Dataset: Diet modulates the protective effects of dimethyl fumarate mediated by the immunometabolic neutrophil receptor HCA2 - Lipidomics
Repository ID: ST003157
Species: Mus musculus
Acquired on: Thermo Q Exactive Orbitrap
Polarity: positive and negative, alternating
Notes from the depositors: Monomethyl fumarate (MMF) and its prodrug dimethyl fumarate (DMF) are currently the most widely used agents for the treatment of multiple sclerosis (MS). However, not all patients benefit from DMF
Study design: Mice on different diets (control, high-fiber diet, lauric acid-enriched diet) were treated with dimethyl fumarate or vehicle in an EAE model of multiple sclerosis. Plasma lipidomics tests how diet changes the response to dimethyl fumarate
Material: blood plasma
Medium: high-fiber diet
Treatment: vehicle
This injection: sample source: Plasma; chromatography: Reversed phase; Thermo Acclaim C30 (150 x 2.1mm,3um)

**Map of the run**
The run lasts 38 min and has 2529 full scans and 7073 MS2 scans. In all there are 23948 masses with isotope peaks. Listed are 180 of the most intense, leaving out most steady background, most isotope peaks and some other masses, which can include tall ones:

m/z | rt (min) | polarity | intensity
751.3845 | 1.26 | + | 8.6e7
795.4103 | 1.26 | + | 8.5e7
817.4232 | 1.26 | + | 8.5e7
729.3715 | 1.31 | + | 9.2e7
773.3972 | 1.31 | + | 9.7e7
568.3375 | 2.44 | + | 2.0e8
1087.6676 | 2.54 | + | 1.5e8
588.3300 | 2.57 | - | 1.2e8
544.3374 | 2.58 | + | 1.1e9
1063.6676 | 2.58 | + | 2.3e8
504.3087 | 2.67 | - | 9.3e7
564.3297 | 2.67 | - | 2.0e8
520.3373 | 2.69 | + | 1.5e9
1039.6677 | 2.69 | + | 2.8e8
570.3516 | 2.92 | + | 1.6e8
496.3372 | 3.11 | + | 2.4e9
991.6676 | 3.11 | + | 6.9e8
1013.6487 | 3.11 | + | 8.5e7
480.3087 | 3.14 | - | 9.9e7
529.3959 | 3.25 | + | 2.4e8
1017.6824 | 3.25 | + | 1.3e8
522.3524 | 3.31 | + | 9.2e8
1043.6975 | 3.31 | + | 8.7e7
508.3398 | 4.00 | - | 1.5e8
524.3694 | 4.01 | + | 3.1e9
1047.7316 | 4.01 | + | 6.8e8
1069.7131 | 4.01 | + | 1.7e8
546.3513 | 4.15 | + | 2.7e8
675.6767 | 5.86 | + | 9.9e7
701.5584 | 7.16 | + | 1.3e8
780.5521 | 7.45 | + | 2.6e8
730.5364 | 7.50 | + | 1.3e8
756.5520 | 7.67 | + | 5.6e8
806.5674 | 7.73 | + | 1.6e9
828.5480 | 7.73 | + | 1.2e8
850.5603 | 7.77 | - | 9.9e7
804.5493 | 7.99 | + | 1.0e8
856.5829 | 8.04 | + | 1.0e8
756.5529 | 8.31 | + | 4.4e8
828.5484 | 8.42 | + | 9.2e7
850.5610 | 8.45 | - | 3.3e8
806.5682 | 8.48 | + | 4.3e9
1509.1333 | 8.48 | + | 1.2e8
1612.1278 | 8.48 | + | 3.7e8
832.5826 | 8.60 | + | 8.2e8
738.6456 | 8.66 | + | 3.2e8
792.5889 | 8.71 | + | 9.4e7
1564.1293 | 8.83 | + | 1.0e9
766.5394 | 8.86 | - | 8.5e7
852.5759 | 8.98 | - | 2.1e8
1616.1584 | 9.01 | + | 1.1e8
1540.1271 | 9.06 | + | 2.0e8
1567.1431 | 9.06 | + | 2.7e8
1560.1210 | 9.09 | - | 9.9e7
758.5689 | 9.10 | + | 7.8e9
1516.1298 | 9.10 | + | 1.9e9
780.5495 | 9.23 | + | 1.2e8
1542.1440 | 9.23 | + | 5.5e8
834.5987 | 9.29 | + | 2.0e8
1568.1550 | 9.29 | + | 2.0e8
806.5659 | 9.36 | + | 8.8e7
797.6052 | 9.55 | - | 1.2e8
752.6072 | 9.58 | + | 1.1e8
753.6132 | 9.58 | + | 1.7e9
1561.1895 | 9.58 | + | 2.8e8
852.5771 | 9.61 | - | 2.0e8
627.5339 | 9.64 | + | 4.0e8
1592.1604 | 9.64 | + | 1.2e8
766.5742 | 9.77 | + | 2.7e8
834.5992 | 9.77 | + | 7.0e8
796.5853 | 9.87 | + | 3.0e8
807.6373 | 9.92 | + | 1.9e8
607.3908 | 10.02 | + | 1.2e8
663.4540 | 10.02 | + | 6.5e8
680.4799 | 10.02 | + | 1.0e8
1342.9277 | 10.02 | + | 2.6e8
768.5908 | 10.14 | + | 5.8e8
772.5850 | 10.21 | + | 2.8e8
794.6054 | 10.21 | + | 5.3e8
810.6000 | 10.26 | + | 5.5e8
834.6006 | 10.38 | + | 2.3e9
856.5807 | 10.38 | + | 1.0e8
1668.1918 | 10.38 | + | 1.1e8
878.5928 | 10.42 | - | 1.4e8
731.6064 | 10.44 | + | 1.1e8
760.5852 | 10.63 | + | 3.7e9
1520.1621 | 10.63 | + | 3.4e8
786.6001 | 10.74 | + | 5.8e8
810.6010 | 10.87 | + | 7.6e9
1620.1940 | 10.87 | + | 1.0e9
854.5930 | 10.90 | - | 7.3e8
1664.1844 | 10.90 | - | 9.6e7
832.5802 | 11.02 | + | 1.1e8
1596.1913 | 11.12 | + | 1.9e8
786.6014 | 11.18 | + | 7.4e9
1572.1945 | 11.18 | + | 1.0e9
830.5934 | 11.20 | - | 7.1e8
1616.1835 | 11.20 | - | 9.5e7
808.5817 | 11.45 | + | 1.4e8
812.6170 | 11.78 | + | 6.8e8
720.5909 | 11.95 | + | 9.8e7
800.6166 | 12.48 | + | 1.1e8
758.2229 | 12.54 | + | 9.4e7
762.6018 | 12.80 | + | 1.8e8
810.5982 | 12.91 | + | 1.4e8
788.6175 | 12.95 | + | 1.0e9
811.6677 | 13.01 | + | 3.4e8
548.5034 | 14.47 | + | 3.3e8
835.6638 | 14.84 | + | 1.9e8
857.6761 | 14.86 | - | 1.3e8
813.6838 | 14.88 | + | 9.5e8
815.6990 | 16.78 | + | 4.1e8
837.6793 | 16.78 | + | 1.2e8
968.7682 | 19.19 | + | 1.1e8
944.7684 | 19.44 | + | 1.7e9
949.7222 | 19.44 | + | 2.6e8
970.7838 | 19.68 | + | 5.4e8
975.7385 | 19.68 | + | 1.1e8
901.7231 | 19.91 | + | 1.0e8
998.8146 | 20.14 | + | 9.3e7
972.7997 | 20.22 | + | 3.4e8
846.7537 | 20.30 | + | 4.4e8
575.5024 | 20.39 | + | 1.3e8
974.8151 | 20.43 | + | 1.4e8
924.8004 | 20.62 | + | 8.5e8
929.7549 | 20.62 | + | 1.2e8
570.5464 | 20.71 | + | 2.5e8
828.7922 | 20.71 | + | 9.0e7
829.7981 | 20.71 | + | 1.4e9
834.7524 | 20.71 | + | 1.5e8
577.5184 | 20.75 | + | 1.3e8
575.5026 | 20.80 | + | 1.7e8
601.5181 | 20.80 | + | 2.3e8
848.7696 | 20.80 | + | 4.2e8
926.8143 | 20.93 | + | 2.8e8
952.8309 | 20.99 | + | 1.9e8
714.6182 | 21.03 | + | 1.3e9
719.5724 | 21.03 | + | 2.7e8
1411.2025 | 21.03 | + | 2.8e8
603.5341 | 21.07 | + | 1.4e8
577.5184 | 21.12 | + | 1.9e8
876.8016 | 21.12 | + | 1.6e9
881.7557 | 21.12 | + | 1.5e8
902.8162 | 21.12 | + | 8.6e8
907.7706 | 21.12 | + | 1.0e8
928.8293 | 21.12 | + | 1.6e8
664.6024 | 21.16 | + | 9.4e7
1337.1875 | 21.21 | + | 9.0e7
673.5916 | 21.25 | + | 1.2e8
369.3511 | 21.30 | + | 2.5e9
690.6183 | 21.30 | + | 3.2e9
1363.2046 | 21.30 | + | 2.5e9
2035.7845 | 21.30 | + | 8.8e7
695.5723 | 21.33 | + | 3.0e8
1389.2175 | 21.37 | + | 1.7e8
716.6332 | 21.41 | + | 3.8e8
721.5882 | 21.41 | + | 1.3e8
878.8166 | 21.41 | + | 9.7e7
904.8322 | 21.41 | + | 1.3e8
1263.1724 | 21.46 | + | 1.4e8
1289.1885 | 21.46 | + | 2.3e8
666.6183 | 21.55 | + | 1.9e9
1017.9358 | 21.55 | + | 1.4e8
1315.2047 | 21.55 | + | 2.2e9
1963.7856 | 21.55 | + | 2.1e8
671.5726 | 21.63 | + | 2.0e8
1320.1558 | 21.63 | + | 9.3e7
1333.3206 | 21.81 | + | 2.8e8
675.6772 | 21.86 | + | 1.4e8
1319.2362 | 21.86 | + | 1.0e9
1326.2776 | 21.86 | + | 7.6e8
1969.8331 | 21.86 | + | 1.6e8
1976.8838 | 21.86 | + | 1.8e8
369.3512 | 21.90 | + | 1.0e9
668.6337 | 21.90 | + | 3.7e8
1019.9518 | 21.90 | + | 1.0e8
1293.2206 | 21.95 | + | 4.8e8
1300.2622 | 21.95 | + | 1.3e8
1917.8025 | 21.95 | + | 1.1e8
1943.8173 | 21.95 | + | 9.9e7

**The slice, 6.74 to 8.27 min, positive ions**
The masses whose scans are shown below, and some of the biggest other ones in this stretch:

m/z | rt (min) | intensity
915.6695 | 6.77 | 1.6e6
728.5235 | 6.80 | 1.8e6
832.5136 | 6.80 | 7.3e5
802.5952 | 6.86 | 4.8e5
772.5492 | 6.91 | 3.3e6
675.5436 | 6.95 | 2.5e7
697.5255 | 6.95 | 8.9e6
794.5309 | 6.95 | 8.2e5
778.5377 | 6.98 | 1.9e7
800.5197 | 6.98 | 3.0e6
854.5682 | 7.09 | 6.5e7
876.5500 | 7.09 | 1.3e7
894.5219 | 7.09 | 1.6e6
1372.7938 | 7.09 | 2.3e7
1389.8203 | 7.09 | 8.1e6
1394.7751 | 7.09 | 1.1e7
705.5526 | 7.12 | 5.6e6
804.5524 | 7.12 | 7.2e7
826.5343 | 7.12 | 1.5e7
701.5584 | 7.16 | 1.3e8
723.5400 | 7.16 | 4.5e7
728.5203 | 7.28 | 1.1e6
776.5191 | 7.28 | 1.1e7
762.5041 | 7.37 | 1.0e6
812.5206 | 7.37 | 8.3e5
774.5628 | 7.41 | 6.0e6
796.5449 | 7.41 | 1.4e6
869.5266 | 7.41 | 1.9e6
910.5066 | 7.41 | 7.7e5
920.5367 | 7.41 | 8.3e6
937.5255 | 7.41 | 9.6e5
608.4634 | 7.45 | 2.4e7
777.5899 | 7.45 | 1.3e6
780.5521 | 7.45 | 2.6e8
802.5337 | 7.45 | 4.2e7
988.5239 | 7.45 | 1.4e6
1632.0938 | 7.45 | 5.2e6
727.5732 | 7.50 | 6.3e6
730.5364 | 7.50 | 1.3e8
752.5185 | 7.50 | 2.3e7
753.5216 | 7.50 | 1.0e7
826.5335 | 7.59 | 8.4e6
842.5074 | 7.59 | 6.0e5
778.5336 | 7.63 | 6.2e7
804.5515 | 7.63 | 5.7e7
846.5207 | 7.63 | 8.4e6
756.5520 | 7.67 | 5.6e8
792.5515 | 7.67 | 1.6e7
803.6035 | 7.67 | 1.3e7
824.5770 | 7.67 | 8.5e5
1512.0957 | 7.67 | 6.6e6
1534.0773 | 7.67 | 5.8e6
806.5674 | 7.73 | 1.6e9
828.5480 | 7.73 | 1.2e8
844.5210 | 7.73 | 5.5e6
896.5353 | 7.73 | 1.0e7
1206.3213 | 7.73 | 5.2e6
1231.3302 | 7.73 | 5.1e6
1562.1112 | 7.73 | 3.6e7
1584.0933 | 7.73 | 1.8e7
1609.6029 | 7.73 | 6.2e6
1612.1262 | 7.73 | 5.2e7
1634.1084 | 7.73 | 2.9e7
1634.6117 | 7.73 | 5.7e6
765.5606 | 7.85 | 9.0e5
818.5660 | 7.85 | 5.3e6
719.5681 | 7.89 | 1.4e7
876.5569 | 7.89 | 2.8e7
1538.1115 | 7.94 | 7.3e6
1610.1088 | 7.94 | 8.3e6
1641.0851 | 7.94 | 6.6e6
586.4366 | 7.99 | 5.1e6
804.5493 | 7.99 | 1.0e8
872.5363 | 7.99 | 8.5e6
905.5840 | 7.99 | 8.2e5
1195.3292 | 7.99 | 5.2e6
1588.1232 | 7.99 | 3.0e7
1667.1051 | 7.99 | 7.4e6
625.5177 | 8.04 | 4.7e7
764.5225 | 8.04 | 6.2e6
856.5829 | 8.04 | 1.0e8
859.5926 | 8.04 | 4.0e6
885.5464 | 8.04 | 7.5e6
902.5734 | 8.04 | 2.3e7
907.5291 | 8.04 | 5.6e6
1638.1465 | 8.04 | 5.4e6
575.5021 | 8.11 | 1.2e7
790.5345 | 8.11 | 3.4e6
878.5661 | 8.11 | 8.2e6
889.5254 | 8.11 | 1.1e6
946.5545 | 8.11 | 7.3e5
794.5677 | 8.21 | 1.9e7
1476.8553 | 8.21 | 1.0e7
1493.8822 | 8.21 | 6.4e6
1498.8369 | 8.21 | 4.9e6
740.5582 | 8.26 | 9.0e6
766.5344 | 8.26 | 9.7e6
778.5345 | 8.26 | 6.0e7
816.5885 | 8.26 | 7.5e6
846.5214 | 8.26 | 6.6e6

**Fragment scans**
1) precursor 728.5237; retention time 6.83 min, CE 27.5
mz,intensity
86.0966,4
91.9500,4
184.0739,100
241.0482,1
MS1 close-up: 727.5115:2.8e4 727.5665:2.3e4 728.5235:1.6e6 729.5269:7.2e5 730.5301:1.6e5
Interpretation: Ion C40H75NO8P+, likely [M+H]+ of C40H74NO8P; structure open. (p = 0.72). Class: Glycerophospholipids.
Fragment ions: m/z 184.0739 C5H15NO4P+; m/z 86.0966 C5H12N+

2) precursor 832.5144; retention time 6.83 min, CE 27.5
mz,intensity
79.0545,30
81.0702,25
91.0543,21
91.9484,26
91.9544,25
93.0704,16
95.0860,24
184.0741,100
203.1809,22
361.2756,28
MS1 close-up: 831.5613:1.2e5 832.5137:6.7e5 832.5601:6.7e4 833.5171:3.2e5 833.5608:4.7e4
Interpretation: Tentatively the lipid PS 40:8 (C46H74NO10P, [M+H]+). (p = 0.51).
Fragment ions: m/z 361.2756 C23H37O3+; m/z 203.1809 C15H23+; m/z 184.0741 C5H15NO4P+; m/z 95.0860 C7H11+; m/z 93.0704 C7H9+; m/z 91.0543 C7H7+; m/z 81.0702 C6H9+; m/z 79.0545 C6H7+

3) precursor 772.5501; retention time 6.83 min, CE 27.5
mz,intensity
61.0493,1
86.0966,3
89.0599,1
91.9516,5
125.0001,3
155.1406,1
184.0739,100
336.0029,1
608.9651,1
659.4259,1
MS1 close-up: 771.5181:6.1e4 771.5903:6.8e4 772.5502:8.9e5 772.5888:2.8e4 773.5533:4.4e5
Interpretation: Likely the lipid PC 34:3;O (C42H78NO9P, [M+H]+). (p = 0.86).
Fragment ions: m/z 184.0739 C5H15NO4P+

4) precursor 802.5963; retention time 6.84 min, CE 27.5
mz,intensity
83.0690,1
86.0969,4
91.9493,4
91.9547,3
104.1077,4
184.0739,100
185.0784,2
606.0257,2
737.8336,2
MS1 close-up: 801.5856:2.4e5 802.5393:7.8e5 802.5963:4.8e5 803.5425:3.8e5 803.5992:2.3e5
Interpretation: Lipid PC 36:2;O (C44H84NO9P, [M+H]+); chains and positions are not fixed. (p = 0.91).
Fragment ions: m/z 184.0739 C5H15NO4P+

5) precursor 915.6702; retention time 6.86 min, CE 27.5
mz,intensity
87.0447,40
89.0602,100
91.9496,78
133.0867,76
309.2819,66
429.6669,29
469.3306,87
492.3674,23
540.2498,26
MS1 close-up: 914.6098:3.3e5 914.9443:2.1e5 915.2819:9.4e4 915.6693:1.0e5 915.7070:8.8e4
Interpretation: Best ion formula, uncertain: C56H92NaO8+. This ion alone may not settle the call. (p = 0.86) The spectrum may be mixed.
Fragment ions: m/z 309.2819 C20H37O2+; m/z 87.0447 C4H7O2+

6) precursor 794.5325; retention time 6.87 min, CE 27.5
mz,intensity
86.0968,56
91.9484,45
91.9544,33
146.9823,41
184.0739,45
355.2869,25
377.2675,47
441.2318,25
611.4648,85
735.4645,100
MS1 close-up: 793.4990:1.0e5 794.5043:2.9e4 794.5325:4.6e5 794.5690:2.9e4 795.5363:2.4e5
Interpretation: Comes out with scan 3, and the two masses fit one molecule, C42H78NO9P, as [M+H]+ there and [M+Na]+ here. The ion is then C42H78NNaO9P+.
Fragment ions: m/z 735.4645 C39H69NaO9P+ (loss of C3H9N); m/z 355.2869 C21H39O4+; m/z 146.9823 C2H5NaO4P+; m/z 86.0968 C5H12N+

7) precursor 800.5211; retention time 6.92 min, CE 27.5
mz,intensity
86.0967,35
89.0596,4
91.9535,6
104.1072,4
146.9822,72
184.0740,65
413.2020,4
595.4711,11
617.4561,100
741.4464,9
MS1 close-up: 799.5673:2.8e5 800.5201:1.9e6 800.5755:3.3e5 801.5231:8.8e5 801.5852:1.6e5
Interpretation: Ion C44H76NNaO8P+, likely [M+Na]+ of C44H76NO8P; structure open. (p = 0.91). Class: Glycerophospholipids.
Fragment ions: m/z 741.4464 C41H67NaO8P+ (loss of C3H9N); m/z 146.9822 C2H5NaO4P+; m/z 104.1072 C5H14NO+; m/z 86.0967 C5H12N+

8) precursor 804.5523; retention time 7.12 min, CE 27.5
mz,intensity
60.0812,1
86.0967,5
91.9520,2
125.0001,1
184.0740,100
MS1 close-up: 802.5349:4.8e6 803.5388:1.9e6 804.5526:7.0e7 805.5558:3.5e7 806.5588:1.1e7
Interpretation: PC 38:7, C46H78NO8P, [M+H]+; phosphatidylcholine by its class-specific fragments. Only the total of carbons and double bonds is known.
Fragment ions: m/z 184.0740 C5H15NO4P+; m/z 86.0967 C5H12N+

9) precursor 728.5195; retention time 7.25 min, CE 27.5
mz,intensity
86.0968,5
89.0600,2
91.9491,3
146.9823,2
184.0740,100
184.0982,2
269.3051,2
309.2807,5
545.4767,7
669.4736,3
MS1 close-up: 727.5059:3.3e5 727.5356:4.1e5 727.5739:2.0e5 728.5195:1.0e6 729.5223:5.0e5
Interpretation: Lipid PC 32:3 (C40H74NO8P, [M+H]+); chains and positions are not fixed. (p = 0.95).
Fragment ions: m/z 309.2807 C20H37O2+; m/z 184.0740 C5H15NO4P+; m/z 86.0968 C5H12N+

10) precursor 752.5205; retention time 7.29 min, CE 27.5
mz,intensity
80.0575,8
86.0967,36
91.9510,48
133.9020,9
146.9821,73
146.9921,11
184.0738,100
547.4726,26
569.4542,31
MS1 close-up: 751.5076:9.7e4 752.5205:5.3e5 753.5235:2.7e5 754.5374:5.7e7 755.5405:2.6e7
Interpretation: Ion formula C40H76NNaO8P+; adduct and structure open. (p = 0.98). Class: Glycerophospholipids.
Fragment ions: m/z 146.9821 C2H5NaO4P+; m/z 86.0967 C5H12N+

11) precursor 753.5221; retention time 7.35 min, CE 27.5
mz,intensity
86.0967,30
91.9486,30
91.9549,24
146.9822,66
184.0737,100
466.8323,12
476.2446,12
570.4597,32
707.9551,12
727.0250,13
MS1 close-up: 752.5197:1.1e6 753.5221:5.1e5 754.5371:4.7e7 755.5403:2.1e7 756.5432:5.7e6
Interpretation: Best ion formula, uncertain: C40H76NNaO8P+. (p = 0.82) Class: Glycerophospholipids. The selected precursor is its M+1 isotope peak.

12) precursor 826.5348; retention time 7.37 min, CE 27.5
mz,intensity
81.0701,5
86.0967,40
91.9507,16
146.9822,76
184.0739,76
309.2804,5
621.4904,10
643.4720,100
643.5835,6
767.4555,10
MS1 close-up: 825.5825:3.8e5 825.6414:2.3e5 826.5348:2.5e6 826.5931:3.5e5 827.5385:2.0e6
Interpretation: This mass peaks at the same time as that of scan 8, and together they fit one molecule, C46H78NO8P, as [M+H]+ there and [M+Na]+ here. The ion is then C46H78NNaO8P+.
Fragment ions: m/z 643.5835 C44H76NaO+ (loss of C2H2NO7P); m/z 309.2804 C20H37O2+; m/z 146.9822 C2H5NaO4P+; m/z 86.0967 C5H12N+; m/z 81.0701 C6H9+

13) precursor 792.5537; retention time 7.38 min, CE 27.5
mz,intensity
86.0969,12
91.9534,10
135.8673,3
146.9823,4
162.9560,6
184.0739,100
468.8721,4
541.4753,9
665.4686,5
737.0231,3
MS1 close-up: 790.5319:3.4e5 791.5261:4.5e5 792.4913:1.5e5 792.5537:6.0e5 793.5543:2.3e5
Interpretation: Best ion formula, uncertain: C45H79NO8P+.
Fragment ions: m/z 665.4686 C42H66O4P+; m/z 541.4753 C33H66O3P+; m/z 184.0739 C5H15NO4P+; m/z 86.0969 C5H12N+

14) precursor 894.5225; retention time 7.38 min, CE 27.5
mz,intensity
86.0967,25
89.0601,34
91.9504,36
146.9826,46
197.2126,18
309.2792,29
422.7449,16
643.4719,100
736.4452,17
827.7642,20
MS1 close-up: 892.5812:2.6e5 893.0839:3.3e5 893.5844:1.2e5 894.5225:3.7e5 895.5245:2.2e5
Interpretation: By mass alone: 89.0601 C4H9O2+, 86.0967 C5H12N+.

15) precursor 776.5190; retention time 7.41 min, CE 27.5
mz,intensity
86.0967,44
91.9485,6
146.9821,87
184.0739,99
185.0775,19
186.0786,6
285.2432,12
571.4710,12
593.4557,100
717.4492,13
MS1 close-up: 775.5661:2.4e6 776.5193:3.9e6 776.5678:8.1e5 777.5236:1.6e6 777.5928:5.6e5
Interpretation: Ion formula C42H76NNaO8P+; adduct and structure open. (p = 0.93). Class: Glycerophospholipids.
Fragment ions: m/z 717.4492 C39H67NaO8P+ (loss of C3H9N); m/z 285.2432 C17H33O3+; m/z 146.9821 C2H5NaO4P+; m/z 86.0967 C5H12N+

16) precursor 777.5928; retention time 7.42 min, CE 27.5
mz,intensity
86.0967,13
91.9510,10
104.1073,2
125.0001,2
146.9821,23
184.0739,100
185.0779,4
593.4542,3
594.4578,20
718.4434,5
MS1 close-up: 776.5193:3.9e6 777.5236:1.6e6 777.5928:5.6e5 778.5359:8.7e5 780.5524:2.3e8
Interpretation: Ion C45H82N2O6P+, likely [M+H]+ of C45H81N2O6P; structure open. (p = 0.77) The spectrum may be mixed.
Fragment ions: m/z 184.0739 C5H15NO4P+; m/z 86.0967 C5H12N+

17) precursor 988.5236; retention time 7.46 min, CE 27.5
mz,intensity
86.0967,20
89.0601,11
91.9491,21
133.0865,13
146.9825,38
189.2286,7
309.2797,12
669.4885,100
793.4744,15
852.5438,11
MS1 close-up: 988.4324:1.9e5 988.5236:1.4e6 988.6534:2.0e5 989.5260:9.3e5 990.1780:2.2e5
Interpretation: By mass alone: 89.0601 C4H9O2+, 86.0967 C5H12N+.

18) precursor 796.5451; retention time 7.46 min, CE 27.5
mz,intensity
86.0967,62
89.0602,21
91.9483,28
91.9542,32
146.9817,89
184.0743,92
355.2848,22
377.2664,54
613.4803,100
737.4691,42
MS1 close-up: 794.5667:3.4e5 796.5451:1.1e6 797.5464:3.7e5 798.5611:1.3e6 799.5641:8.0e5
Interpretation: Best ion formula, uncertain: C42H80NNaO9P+. This spectrum alone may not be enough to confirm it. (p = 0.69).
Fragment ions: m/z 737.4691 C39H71NaO9P+ (loss of C3H9N); m/z 377.2664 C21H38NaO4+; m/z 146.9817 C2H5NaO4P+; m/z 86.0967 C5H12N+

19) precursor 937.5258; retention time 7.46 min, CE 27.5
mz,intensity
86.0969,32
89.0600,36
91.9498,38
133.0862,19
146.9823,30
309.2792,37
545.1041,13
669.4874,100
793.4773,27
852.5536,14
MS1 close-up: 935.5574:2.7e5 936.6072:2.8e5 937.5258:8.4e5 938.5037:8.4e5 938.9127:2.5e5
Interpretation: By mass alone: 89.0600 C4H9O2+, 86.0969 C5H12N+.

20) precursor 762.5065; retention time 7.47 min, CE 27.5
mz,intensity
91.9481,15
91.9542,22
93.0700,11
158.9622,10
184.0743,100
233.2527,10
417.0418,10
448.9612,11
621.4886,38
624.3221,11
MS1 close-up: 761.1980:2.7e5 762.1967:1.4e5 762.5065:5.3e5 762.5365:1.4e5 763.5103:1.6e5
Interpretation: Ion formula C43H73NO8P+; adduct and structure open. (p = 0.91). Class: Glycerophospholipids.
Fragment ions: m/z 184.0743 C5H15NO4P+; m/z 93.0700 C7H9+

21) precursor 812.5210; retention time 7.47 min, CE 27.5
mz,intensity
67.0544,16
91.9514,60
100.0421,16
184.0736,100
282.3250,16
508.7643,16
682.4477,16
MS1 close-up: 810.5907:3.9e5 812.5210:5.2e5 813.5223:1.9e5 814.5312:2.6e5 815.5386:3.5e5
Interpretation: Appears at about the same time as scan 18, and the two masses fit one molecule, C42H80NO9P, as [M+Na]+ there and [M+K]+ here. From this scan alone: Best ion formula, uncertain: C47H75NO8P+. (p = 0.59).
Fragment ions: m/z 184.0736 C5H15NO4P+; m/z 67.0544 C5H7+

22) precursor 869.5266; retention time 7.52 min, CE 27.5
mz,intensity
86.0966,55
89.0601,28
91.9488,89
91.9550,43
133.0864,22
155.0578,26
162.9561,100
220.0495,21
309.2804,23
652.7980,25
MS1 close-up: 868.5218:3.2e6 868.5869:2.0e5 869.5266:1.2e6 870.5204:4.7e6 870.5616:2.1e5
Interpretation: By mass alone: 89.0601 C4H9O2+, 86.0966 C5H12N+.

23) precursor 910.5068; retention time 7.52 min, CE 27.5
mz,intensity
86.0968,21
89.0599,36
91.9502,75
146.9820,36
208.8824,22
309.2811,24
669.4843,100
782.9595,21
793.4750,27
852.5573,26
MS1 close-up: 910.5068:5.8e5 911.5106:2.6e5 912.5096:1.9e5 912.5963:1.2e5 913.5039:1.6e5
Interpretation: By mass alone: 89.0599 C4H9O2+, 86.0968 C5H12N+.

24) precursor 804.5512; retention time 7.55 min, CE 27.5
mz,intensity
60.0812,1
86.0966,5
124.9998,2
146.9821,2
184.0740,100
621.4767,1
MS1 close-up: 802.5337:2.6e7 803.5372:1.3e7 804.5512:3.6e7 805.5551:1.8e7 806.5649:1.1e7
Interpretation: [M+H]+ of PC 38:7, C46H78NO8P (rule-based lipid annotation).
Fragment ions: m/z 184.0740 C5H15NO4P+; m/z 86.0966 C5H12N+

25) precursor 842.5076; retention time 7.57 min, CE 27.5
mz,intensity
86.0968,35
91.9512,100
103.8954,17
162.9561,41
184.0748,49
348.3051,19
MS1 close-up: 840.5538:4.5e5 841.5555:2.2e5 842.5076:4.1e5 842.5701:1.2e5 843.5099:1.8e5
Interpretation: Elutes with scan 24, and together they fit one molecule, C46H78NO8P, as [M+H]+ there and [M+K]+ here. So this ion is probably C46H78KNO8P+.
Fragment ions: m/z 162.9561 C2H5KO4P+; m/z 86.0968 C5H12N+

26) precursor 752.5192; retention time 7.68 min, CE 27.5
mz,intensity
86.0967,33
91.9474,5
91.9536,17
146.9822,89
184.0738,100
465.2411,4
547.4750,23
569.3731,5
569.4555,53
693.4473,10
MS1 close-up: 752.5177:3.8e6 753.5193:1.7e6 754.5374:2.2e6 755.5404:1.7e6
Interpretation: Ion formula C40H76NNaO8P+; adduct and structure open. (p = 0.98). Class: Glycerophospholipids.
Fragment ions: m/z 693.4473 C37H67NaO8P+ (loss of C3H9N); m/z 465.2411 C23H39NaO6P+; m/z 146.9822 C2H5NaO4P+; m/z 86.0967 C5H12N+

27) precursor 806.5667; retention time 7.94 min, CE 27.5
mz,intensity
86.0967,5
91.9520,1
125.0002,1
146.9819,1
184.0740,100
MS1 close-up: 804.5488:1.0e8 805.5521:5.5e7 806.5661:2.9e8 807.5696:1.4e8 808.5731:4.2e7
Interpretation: Fragments are those of a phosphatidylcholine. Mass fits PC 38:6, C46H80NO8P, as [M+H]+.
Fragment ions: m/z 184.0740 C5H15NO4P+; m/z 86.0967 C5H12N+

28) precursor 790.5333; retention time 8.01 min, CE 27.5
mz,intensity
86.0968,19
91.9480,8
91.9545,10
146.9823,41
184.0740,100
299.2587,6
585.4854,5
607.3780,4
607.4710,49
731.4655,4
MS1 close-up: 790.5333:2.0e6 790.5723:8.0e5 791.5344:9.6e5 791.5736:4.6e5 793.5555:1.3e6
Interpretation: Ion formula C43H78NNaO8P+; adduct and structure open. (p = 0.93). Class: Glycerophospholipids.
Fragment ions: m/z 731.4655 C40H69NaO8P+ (loss of C3H9N); m/z 299.2587 C18H35O3+; m/z 146.9823 C2H5NaO4P+; m/z 86.0968 C5H12N+

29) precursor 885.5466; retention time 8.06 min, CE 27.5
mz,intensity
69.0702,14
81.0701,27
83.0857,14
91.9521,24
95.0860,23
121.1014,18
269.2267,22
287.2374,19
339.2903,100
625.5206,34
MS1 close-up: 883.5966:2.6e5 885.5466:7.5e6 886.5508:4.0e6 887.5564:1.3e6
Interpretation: Ion C47H82O13P+, likely [M+H]+ of C47H81O13P; structure open. (p = 0.91). Class: Glycerophospholipids.
Fragment ions: m/z 339.2903 C21H39O3+; m/z 287.2374 C20H31O+; m/z 269.2267 C20H29+; m/z 121.1014 C9H13+; m/z 95.0860 C7H11+; m/z 83.0857 C6H11+; m/z 81.0701 C6H9+; m/z 69.0702 C5H9+

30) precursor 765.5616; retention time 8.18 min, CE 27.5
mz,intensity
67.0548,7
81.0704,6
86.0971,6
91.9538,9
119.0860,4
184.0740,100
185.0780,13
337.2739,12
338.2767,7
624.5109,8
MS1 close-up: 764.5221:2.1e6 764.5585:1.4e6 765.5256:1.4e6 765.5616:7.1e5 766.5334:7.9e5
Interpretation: Likely the lipid PC O-36:6 (C44H78NO7P, [M+H]+). The selected precursor is its M+1 isotope peak. (p = 0.88) The spectrum may be mixed.

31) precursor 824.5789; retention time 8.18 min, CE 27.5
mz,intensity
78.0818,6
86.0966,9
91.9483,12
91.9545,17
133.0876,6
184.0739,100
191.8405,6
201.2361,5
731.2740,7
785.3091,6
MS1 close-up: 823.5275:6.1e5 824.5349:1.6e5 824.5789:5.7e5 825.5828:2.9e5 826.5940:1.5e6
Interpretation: Ion C46H83NO9P+, likely [M+H]+ of C46H82NO9P; structure open. A better scan would help confirm this. (p = 0.75).
Fragment ions: m/z 184.0739 C5H15NO4P+; m/z 86.0966 C5H12N+

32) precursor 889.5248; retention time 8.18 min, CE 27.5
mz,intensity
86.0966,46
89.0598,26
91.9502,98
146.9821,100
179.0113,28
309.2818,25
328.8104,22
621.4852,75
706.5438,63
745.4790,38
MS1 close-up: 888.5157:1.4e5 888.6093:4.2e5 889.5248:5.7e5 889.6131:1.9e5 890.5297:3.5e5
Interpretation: By mass alone: 89.0598 C4H9O2+, 86.0966 C5H12N+.

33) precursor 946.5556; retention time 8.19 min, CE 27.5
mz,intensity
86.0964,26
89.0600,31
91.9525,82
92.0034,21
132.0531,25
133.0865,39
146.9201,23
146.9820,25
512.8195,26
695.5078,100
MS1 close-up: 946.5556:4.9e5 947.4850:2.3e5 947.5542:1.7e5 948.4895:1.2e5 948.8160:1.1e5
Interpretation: By mass alone: 89.0600 C4H9O2+, 86.0964 C5H12N+.

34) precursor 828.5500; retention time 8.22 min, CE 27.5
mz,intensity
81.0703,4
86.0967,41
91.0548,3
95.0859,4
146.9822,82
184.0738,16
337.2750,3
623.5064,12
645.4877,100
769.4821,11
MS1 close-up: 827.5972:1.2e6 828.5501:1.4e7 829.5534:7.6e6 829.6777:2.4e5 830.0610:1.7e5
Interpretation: This mass peaks at the same time as that of scan 27, and together they fit one molecule, C46H80NO8P, as [M+H]+ there and [M+Na]+ here. That would make the ion C46H80NNaO8P+.
Fragment ions: m/z 769.4821 C43H71NaO8P+ (loss of C3H9N); m/z 146.9822 C2H5NaO4P+; m/z 86.0967 C5H12N+

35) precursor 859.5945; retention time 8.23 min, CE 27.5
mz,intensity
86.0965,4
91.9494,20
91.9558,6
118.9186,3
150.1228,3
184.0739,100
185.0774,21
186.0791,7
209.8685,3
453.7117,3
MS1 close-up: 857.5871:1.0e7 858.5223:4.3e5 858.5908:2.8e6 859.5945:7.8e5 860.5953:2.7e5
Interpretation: Best ion formula, uncertain: C49H84N2O8P+. This ion alone may not settle the call. (p = 0.56).
Fragment ions: m/z 184.0739 C5H15NO4P+; m/z 86.0965 C5H12N+

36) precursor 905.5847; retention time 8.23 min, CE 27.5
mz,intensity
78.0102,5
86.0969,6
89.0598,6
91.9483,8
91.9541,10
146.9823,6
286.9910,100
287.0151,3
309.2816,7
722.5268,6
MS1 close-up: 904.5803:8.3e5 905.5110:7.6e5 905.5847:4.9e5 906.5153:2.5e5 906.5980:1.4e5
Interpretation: By mass alone: 89.0598 C4H9O2+, 86.0969 C5H12N+. The spectrum may be mixed.

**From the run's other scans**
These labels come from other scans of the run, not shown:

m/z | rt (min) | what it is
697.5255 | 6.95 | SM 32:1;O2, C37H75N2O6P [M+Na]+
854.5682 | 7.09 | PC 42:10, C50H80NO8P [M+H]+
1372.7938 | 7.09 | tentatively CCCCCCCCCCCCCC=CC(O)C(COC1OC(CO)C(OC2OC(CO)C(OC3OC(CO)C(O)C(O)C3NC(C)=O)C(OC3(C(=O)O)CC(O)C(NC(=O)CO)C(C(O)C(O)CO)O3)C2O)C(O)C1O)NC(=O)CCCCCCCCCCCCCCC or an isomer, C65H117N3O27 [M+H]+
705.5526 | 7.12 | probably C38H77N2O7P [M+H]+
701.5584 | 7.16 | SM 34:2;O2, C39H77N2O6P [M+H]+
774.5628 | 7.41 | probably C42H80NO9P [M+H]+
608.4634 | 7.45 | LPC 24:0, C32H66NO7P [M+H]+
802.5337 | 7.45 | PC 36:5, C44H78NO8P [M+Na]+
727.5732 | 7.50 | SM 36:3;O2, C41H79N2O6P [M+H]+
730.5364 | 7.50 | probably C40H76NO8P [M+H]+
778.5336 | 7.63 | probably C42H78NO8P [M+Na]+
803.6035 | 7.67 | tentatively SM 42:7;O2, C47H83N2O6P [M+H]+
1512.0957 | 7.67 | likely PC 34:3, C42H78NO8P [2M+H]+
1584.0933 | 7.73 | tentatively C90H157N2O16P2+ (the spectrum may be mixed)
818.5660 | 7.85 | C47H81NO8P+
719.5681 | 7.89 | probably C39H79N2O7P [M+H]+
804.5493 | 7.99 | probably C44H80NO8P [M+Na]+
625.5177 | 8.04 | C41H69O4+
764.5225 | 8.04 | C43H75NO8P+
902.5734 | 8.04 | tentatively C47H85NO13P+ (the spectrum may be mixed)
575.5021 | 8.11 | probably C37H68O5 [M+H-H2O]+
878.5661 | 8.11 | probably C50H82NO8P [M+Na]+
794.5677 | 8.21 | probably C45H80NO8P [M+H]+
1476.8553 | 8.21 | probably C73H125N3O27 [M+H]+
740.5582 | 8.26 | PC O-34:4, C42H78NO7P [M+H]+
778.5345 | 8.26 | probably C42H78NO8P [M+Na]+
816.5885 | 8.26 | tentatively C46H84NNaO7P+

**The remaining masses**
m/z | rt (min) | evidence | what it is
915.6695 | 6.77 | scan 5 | tentatively C56H92NaO8+ (the spectrum may be mixed)
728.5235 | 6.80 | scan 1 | probably C40H74NO8P [M+H]+
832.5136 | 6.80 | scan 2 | tentatively PS 40:8, C46H74NO10P [M+H]+
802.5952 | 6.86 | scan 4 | PC 36:2;O, C44H84NO9P [M+H]+
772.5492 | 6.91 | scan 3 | likely PC 34:3;O, C42H78NO9P [M+H]+
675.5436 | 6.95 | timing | probably [M+H]+ of the molecule that gives 697.5255 (SM 32:1;O2)
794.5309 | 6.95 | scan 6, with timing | probably [M+Na]+ of the molecule that gives 772.5492 (likely PC 34:3;O)
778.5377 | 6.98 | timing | probably [M+H]+ of the molecule that gives 800.5197 (C44H76NO8P)
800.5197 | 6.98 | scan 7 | probably C44H76NO8P [M+Na]+
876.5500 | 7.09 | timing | probably [M+Na]+ of the molecule that gives 854.5682 (PC 42:10)
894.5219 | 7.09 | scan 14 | unknown
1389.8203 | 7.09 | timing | probably [M+NH4]+ of the molecule that gives 1372.7938 (C65H117N3O27)
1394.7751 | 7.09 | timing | probably [M+Na]+ of the molecule that gives 1372.7938 (C65H117N3O27)
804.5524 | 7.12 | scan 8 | PC 38:7, C46H78NO8P [M+H]+
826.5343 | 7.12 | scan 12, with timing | probably [M+Na]+ of the molecule that gives 804.5524 (PC 38:7)
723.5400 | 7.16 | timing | probably [M+Na]+ of the molecule that gives 701.5584 (SM 34:2;O2)
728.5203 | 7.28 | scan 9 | PC 32:3, C40H74NO8P [M+H]+
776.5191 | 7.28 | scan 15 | C42H76NNaO8P+
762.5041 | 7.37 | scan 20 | C43H73NO8P+
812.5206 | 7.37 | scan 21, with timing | tentatively C47H75NO8P+, though it may just be [M+K]+ of the molecule that gives 774.5628 (C42H80NO9P)
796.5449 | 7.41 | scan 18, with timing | probably [M+Na]+ of the molecule that gives 774.5628 (C42H80NO9P)
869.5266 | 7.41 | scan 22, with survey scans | probably an isotope peak of 868.5225
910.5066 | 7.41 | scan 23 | unknown
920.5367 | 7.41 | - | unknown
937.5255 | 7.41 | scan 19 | unknown
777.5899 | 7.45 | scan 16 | probably C45H81N2O6P [M+H]+ (the spectrum may be mixed)
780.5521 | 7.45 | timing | probably [M+H]+ of the molecule that gives 802.5337 (PC 36:5)
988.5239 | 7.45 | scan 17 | unknown
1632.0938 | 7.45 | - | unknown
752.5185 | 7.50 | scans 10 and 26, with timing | probably [M+Na]+ of the molecule that gives 730.5364 (C40H76NO8P)
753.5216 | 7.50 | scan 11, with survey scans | probably an isotope peak of 752.5185
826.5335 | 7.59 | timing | probably [M+Na]+ of the molecule that gives 804.5515 (PC 38:7)
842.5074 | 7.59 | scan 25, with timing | probably [M+K]+ of the molecule that gives 804.5515 (PC 38:7)
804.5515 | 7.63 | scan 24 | PC 38:7, C46H78NO8P [M+H]+
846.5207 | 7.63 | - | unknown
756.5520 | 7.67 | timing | probably [M+H]+ of the molecule that gives 1512.0957 (likely PC 34:3)
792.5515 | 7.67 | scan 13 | tentatively C45H79NO8P+
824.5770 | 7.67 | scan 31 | probably C46H82NO9P [M+H]+
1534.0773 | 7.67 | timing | probably [2M+Na]+ of the molecule that gives 1512.0957 (likely PC 34:3)
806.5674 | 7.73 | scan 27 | PC 38:6, C46H80NO8P [M+H]+
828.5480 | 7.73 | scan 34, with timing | probably [M+Na]+ of the molecule that gives 806.5674 (PC 38:6)
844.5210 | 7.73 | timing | probably [M+K]+ of the molecule that gives 806.5674 (PC 38:6)
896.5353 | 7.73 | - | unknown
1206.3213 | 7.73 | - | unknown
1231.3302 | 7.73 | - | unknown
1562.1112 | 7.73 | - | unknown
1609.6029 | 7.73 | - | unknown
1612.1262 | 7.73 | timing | probably [2M+H]+ of the molecule that gives 806.5674 (PC 38:6)
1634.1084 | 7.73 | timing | probably [2M+Na]+ of the molecule that gives 806.5674 (PC 38:6)
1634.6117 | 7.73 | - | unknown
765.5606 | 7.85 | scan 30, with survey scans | probably an isotope peak of 764.5577
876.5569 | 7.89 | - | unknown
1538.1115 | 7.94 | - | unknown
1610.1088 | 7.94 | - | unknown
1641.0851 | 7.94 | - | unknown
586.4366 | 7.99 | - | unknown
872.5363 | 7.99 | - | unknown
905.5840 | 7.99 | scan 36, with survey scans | probably an isotope peak of 902.5734
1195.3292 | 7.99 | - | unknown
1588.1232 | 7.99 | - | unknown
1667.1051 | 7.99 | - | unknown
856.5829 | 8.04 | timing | probably [M+H]+ of the molecule that gives 878.5661 (C50H82NO8P)
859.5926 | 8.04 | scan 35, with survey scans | probably an isotope peak of 856.5829, and not the ion that its scan alone suggests
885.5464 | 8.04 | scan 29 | probably C47H81O13P [M+H]+
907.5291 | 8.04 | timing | probably [M+Na]+ of the molecule that gives 885.5464 (C47H81O13P)
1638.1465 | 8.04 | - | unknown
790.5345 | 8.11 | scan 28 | C43H78NNaO8P+
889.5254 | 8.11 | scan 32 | unknown
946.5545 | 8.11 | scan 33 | unknown
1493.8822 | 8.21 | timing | probably [M+NH4]+ of the molecule that gives 1476.8553 (C73H125N3O27)
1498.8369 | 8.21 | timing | probably [M+Na]+ of the molecule that gives 1476.8553 (C73H125N3O27)
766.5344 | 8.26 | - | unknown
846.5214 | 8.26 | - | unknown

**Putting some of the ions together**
- At 6.91 min, 2 masses probably come from one molecule, likely PC 34:3;O (C42H78NO9P): 772.5492 [M+H]+ and 794.5309 [M+Na]+.
- At 6.95 min, 2 masses probably come from one molecule, SM 32:1;O2 (C37H75N2O6P): 697.5255 [M+Na]+ and 675.5436 [M+H]+.
- At 6.98 min, 2 masses probably come from one molecule, C44H76NO8P: 800.5197 [M+Na]+ and 778.5377 [M+H]+.
- At 7.09 min, 2 masses probably come from one molecule, PC 42:10 (C50H80NO8P): 854.5682 [M+H]+ and 876.5500 [M+Na]+.
- At 7.09 min, 3 masses probably come from one molecule, tentatively CCCCCCCCCCCCCC=CC(O)C(COC1OC(CO)C(OC2OC(CO)C(OC3OC(CO)C(O)C(O)C3NC(C)=O)C(OC3(C(=O)O)CC(O)C(NC(=O)CO)C(C(O)C(O)CO)O3)C2O)C(O)C1O)NC(=O)CCCCCCCCCCCCCCC or an isomer (C65H117N3O27): 1372.7938 [M+H]+, 1394.7751 [M+Na]+ and 1389.8203 [M+NH4]+.
- At 7.12 min, 2 masses probably come from one molecule, PC 38:7 (C46H78NO8P): 804.5524 [M+H]+ and 826.5343 [M+Na]+.
- At 7.16 min, 2 masses probably come from one molecule, SM 34:2;O2 (C39H77N2O6P): 701.5584 [M+H]+ and 723.5400 [M+Na]+.
- At 7.41 min, 2 masses probably come from one molecule, C42H80NO9P: 774.5628 [M+H]+ and 796.5449 [M+Na]+.
- At 7.45 min, 2 masses probably come from one molecule, PC 36:5 (C44H78NO8P): 802.5337 [M+Na]+ and 780.5521 [M+H]+.
- At 7.50 min, 2 masses probably come from one molecule, C40H76NO8P: 730.5364 [M+H]+ and 752.5185 [M+Na]+.
- At 7.63 min, 3 masses probably come from one molecule, PC 38:7 (C46H78NO8P): 804.5515 [M+H]+, 826.5335 [M+Na]+ and 842.5074 [M+K]+.
- At 7.67 min, 3 masses probably come from one molecule, likely PC 34:3 (C42H78NO8P): 1512.0957 [2M+H]+, 756.5520 [M+H]+ and 1534.0773 [2M+Na]+.
- At 7.73 min, 5 masses probably come from one molecule, PC 38:6 (C46H80NO8P): 806.5674 [M+H]+, 828.5480 [M+Na]+, 844.5210 [M+K]+, 1612.1262 [2M+H]+ and 1634.1084 [2M+Na]+.
- At 8.04 min, 2 masses probably come from one molecule, C47H81O13P: 885.5464 [M+H]+ and 907.5291 [M+Na]+.
- At 8.11 min, 2 masses probably come from one molecule, C50H82NO8P: 878.5661 [M+Na]+ and 856.5829 [M+H]+.
- At 8.21 min, 3 masses probably come from one molecule, C73H125N3O27: 1476.8553 [M+H]+, 1498.8369 [M+Na]+ and 1493.8822 [M+NH4]+.